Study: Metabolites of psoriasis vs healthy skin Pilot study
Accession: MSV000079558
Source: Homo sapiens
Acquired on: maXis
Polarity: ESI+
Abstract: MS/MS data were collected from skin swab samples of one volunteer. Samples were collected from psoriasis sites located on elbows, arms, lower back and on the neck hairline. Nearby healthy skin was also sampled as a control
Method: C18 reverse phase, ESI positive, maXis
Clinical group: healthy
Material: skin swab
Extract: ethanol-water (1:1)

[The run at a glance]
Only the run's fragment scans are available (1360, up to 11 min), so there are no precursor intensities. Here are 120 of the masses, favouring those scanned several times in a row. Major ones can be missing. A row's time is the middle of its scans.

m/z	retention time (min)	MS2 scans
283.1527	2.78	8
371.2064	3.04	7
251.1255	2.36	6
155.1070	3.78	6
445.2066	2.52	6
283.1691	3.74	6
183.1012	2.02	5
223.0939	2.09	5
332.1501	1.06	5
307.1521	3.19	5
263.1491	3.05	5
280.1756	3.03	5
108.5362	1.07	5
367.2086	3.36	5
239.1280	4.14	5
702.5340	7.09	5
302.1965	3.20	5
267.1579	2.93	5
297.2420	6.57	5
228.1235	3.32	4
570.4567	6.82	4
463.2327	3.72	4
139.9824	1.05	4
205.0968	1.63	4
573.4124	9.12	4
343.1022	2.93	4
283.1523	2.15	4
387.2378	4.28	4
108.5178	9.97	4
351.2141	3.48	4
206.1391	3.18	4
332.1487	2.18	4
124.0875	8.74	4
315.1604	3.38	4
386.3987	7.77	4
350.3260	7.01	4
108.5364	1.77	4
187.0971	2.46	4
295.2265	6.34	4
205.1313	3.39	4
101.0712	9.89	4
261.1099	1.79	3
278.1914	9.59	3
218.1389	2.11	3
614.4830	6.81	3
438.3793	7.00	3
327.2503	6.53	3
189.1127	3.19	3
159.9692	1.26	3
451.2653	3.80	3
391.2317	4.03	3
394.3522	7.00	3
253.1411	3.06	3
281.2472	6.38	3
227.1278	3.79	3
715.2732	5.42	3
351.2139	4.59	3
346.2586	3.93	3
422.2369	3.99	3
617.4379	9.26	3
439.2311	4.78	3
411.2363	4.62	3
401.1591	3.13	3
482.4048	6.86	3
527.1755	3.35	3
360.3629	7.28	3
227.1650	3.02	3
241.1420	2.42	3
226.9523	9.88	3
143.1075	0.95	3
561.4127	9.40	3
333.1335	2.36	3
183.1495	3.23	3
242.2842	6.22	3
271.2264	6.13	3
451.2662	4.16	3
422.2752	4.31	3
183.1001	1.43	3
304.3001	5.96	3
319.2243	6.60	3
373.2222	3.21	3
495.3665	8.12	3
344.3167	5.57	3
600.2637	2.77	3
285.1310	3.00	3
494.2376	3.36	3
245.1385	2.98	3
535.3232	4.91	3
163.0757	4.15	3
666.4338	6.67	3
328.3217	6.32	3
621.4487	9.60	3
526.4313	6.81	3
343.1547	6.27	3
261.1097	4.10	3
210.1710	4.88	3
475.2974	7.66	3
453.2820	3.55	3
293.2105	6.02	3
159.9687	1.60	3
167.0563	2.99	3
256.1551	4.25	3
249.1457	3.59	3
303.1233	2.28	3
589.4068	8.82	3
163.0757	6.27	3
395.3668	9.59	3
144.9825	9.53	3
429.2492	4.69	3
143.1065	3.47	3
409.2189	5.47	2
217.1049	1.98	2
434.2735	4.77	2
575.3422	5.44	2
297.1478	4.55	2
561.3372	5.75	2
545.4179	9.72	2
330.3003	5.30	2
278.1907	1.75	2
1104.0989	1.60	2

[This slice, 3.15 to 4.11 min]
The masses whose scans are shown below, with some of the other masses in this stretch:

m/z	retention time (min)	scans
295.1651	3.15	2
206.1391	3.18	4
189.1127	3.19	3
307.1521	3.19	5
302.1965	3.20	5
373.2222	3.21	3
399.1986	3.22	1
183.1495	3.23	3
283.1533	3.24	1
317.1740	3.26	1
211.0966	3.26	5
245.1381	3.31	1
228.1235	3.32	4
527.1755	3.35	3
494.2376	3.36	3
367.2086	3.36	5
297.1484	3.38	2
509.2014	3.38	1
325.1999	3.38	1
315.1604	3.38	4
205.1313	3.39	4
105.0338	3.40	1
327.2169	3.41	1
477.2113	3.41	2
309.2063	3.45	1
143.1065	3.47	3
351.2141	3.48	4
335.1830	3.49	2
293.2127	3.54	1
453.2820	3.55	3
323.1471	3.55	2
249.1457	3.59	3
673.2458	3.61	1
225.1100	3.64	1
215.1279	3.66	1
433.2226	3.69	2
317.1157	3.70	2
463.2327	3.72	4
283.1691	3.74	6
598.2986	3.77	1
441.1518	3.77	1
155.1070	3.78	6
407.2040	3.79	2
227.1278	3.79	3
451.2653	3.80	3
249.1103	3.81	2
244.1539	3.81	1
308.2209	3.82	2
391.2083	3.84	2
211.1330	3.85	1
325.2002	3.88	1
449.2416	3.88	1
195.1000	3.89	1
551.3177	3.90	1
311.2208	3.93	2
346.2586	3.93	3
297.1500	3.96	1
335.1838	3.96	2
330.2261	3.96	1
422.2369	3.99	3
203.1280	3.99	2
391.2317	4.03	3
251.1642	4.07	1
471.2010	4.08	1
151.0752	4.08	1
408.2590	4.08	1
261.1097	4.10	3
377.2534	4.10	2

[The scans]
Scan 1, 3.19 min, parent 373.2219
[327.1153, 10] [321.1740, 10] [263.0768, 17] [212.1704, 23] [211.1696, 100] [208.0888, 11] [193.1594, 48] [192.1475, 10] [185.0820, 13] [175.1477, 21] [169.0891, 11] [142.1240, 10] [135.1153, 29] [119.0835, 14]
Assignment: The ion is C19H33O7+. Confidence 0.99.
Fragment ions:
- 211.1696 C13H23O2+
- 193.1594 C13H21O+
- 175.1477 C13H19+

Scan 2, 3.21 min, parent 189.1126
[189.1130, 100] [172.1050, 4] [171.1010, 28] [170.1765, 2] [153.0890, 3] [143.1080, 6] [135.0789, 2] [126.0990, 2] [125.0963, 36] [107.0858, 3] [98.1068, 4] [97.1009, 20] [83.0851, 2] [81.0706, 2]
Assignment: Azelaic acid, C9H16O4, [M+H]+, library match (level 2). SMILES O=C(O)CCCCCCCC(=O)O. (Fatty Acyls).
Fragment ions:
- 189.1130 C9H17O4+ (precursor)
- 171.1010 C9H15O3+ loss of H2O
- 125.0963 C8H13O+ loss of CH2O2 + H2O
- 107.0858 C8H11+
- 97.1009 C7H13+ loss of C2H4O4
- 83.0851 C6H11+

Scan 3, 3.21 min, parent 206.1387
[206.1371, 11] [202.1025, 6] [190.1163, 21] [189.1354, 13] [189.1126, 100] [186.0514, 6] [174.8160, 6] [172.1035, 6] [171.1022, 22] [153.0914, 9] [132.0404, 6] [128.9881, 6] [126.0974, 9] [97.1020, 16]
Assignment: Comes out with scan 2, and the two masses fit one molecule, C9H16O4, as [M+H]+ there and [M+NH4]+ here. So this ion is probably C9H20NO4+.
Fragment ions:
- 206.1371 C9H20NO4+ (precursor)
- 189.1126 C9H17O4+ loss of NH3
- 171.1022 C9H15O3+ loss of H2O + NH3
- 153.0914 C9H13O2+ loss of 2 H2O + NH3
- 97.1020 C7H13+

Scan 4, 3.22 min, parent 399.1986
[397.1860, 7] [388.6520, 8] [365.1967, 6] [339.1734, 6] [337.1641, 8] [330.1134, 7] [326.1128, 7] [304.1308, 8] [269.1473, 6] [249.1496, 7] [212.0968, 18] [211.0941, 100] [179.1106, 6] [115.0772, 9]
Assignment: Elutes with scan 2, and together they fit one molecule, C9H16O4, as [M+H]+ there and [2M+Na]+ here. [2M+Na]+ of C9H16O4; best candidate, uncertain: Azelaic acid, O=C(O)CCCCCCCC(=O)O. Confidence 0.65. Likely class: Fatty Acyls. This ion alone may not settle the call.
Fragment ions:
- 211.0941 C9H16NaO4+

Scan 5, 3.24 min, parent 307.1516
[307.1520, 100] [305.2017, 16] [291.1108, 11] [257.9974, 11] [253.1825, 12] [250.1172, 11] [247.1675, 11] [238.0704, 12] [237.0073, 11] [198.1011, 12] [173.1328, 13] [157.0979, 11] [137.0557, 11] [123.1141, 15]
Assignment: Ion formula probably C15H24NaO5+. This ion alone may not settle the call.

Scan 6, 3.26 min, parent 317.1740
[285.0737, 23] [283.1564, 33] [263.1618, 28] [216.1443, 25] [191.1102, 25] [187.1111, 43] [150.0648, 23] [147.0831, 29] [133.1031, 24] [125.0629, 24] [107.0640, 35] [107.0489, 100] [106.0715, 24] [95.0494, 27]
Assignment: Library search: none. No formula scored well. Fragments with one fitting formula: 107.0489 C7H7O+, 95.0494 C6H7O+.

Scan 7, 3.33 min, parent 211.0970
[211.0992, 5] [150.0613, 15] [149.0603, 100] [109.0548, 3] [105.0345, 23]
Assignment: [M+H]+ of C11H14O4; best candidate, uncertain: 2-(2-Hydroxyethoxy)ethyl benzoate, O=C(OCCOCCO)c1ccccc1. Confidence 0.68. Likely class: Benzene and substituted derivatives. This scan alone may not settle the call.
Fragment ions:
- 149.0603 C9H9O2+ loss of C2H6O2
Chance of each structure for C11H14O4 [M+H]+:
- 2-(2-Hydroxyethoxy)ethyl benzoate, O=C(OCCOCCO)c1ccccc1: 0.68
- none of these: 0.32

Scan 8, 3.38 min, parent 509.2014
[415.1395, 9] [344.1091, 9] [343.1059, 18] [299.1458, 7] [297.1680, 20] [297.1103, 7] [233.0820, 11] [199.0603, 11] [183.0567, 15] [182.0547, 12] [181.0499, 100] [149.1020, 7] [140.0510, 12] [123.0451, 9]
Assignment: Ion formula probably C25H33O11+. Confidence 0.82.
Fragment ions:
- 415.1395 C22H23O8+
- 199.0603 C9H11O5+
- 181.0499 C9H9O4+

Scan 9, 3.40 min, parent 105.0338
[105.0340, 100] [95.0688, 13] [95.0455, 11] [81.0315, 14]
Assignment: Ion formula probably C7H5O+. May be an in-source fragment.

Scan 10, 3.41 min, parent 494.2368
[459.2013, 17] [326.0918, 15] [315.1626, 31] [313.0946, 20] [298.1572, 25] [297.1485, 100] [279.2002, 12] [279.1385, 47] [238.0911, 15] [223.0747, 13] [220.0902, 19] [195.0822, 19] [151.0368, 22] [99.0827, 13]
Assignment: Ion formula probably C25H36NO9+. This scan alone may not settle the call.

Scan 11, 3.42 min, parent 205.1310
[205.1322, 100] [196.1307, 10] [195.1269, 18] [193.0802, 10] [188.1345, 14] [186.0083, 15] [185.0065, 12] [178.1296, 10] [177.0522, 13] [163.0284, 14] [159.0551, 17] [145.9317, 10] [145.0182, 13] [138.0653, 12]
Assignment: Ion formula probably C10H18N2NaO+. This ion alone may not settle the call. Some main peaks are unassigned, so the spectrum may be mixed.

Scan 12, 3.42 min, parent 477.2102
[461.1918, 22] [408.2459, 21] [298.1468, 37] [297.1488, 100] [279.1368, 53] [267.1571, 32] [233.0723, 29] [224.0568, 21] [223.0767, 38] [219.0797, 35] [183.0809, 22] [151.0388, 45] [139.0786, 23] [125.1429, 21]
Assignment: Ion formula probably C25H33O9+. This scan alone may not settle the call.

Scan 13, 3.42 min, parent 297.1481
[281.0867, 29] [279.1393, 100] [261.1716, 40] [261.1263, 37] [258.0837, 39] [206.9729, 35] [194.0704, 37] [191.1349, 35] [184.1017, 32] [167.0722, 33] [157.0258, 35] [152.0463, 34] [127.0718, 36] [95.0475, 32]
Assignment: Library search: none. No formula scored well. Neutral losses: HCl to 261.1716, 2 H2O to 261.1263.

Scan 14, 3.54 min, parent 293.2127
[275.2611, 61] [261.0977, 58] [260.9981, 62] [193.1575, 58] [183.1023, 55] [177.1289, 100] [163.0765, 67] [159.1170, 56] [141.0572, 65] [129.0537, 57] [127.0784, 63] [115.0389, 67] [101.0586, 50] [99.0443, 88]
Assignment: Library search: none. No formula scored well. Fragments with one fitting formula: 159.1170 C12H15+, 115.0389 C5H7O3+, 99.0443 C5H7O2+.

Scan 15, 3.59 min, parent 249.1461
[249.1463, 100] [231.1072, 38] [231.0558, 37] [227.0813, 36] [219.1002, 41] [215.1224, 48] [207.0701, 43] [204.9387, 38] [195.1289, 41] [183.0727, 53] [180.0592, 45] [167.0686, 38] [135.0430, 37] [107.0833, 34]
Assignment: Ion formula probably C13H22NaO3+. This ion alone may not settle the call. Some main peaks are unassigned, so the spectrum may be mixed.

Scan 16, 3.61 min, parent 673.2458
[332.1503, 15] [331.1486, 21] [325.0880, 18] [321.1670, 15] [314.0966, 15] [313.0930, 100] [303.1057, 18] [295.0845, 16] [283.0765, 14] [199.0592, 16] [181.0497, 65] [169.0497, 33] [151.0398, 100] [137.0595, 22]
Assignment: Ion formula probably C32H42NaO14+. This scan alone may not settle the call. Confidence 0.81.
Fragment ions:
- 331.1486 C26H19+
- 325.0880 C13H18NaO8+
- 321.1670 C16H26NaO5+
- 313.0930 C14H17O8+
- 303.1057 C11H20NaO8+
- 283.0765 C20H11O2+
- 199.0592 C9H11O5+
- 181.0497 C9H9O4+
- 169.0497 C8H9O4+
- 151.0398 C8H7O3+
- 137.0595 C8H9O2+

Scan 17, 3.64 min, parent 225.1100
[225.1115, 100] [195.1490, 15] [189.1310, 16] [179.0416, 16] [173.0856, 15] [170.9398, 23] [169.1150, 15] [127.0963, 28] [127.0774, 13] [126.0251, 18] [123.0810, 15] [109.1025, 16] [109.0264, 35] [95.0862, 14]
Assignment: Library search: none. No formula scored well. Fragments with one fitting formula: 95.0862 C7H11+.

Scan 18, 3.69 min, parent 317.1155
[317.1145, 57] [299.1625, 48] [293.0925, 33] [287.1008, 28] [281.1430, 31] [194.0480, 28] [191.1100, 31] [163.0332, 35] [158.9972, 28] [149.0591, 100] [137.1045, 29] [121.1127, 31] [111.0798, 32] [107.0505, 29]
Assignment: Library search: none. No formula scored well.

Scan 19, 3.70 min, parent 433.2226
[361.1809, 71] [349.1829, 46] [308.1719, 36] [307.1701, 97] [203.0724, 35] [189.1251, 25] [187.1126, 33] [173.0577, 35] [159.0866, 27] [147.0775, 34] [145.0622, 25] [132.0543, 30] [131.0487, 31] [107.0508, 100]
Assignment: Ion formula probably C24H33O7+. This scan alone may not settle the call. Some main peaks are unassigned, so the spectrum may be mixed.

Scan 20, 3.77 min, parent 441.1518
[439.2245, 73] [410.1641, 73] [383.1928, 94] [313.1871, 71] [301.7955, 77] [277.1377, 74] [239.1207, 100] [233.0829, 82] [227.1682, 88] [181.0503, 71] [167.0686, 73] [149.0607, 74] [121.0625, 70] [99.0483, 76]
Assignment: Ion formula probably C22H26NaO8+. This ion alone may not settle the call. Some main peaks are unassigned, so the spectrum may be mixed.

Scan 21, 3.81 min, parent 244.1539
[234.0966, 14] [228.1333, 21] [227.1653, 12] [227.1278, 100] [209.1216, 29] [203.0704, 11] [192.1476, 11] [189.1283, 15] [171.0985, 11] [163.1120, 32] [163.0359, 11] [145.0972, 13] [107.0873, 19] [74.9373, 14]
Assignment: Ion formula probably C12H22NO4+. Some main peaks are unassigned, so the spectrum may be mixed.

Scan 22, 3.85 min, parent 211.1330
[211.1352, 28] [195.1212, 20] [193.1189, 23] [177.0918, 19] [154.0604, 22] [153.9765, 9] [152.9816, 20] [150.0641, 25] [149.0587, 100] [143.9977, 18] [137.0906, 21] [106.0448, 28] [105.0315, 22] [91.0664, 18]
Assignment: Ion formula probably C12H19O3+. May be an in-source fragment. Some main peaks are unassigned, so the spectrum may be mixed.

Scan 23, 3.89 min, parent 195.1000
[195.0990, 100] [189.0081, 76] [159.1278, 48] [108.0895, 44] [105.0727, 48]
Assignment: Ion formula probably C9H16NaO3+. This ion alone may not settle the call.

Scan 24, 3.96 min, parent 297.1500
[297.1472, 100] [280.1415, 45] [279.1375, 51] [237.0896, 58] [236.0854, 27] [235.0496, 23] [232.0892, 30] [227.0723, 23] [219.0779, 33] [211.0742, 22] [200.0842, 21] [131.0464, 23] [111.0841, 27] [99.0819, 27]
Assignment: The ion is C19H21O3+. This scan alone may not settle the call.

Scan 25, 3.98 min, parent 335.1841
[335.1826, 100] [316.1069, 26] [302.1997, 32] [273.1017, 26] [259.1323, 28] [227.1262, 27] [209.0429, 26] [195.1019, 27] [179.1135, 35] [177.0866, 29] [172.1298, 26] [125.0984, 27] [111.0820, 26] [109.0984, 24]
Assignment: Ion formula probably C17H28NaO5+. This ion alone may not settle the call. Some main peaks are unassigned, so the spectrum may be mixed.

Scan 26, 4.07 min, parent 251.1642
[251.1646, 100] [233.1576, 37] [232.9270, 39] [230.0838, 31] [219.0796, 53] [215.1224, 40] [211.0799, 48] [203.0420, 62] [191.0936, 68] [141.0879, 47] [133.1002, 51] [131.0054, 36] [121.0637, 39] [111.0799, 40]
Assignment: Ion formula probably C15H23O3+. This spectrum alone may not be enough to confirm it. Some main peaks are unassigned, so the spectrum may be mixed.

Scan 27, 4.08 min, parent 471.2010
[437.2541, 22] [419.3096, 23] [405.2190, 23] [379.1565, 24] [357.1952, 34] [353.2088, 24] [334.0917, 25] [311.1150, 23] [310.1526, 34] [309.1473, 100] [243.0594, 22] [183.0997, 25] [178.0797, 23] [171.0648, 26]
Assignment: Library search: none. No formula scored well. Neutral losses: C6H10O5 to 309.1473.

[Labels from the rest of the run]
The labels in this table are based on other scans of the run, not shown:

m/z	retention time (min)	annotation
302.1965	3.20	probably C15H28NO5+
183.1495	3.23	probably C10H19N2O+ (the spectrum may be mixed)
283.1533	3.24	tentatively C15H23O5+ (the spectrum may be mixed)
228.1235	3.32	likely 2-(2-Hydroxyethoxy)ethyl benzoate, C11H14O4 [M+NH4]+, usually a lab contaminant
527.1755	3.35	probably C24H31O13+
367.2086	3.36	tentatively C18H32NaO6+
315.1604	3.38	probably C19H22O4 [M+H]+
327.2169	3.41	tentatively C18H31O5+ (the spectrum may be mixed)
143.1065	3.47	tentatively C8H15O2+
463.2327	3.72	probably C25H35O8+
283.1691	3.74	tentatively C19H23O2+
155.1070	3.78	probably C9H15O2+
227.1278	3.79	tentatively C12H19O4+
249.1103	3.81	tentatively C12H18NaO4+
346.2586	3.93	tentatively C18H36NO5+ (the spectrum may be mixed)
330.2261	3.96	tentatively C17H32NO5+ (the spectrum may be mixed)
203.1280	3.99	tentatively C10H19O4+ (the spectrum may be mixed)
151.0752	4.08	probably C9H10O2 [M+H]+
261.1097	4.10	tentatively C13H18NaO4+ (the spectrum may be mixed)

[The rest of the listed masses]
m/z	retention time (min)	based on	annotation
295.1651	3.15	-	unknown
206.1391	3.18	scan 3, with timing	probably [M+NH4]+ of the molecule that gives 189.1127 (putatively Azelaic acid)
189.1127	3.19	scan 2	putatively Azelaic acid, C9H16O4 [M+H]+
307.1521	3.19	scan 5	tentatively C15H24NaO5+
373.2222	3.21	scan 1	C19H33O7+
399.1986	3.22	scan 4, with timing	probably [2M+Na]+ of the molecule that gives 189.1127 (putatively Azelaic acid)
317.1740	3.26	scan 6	unknown
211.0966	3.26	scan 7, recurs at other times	tentatively 2-(2-Hydroxyethoxy)ethyl benzoate, C11H14O4 [M+H]+, usually a lab contaminant (perhaps background, or a peak's tail)
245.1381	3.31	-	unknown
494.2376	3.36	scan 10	tentatively C25H36NO9+
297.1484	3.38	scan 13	unknown
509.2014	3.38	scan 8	tentatively C25H33O11+
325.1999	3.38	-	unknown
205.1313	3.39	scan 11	tentatively C10H18N2NaO+ (the spectrum may be mixed)
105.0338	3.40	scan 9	tentatively C7H5O+
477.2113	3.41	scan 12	tentatively C25H33O9+
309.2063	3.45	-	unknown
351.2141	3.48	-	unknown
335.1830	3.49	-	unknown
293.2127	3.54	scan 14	unknown
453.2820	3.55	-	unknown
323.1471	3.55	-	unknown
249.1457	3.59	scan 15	tentatively C13H22NaO3+ (the spectrum may be mixed)
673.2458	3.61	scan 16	tentatively C32H42NaO14+
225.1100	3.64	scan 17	unknown
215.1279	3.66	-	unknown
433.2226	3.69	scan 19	tentatively C24H33O7+ (the spectrum may be mixed)
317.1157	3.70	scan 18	unknown
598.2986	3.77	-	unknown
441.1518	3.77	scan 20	tentatively C22H26NaO8+ (the spectrum may be mixed)
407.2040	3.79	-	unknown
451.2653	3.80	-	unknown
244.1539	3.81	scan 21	tentatively C12H22NO4+ (the spectrum may be mixed)
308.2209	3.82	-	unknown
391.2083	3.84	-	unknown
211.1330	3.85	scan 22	tentatively C12H19O3+ (the spectrum may be mixed)
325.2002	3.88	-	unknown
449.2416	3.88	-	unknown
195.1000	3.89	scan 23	tentatively C9H16NaO3+
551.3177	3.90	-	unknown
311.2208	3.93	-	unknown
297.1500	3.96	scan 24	probably C19H21O3+
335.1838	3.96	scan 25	tentatively C17H28NaO5+ (the spectrum may be mixed)
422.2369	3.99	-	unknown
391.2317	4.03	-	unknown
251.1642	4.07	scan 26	tentatively C15H23O3+ (the spectrum may be mixed)
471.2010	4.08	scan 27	unknown
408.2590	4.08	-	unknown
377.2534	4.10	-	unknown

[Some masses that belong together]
- At 3.19 min, 3 masses probably come from one molecule, putatively Azelaic acid (C9H16O4): 189.1127 [M+H]+, 206.1391 [M+NH4]+ and 399.1986 [2M+Na]+.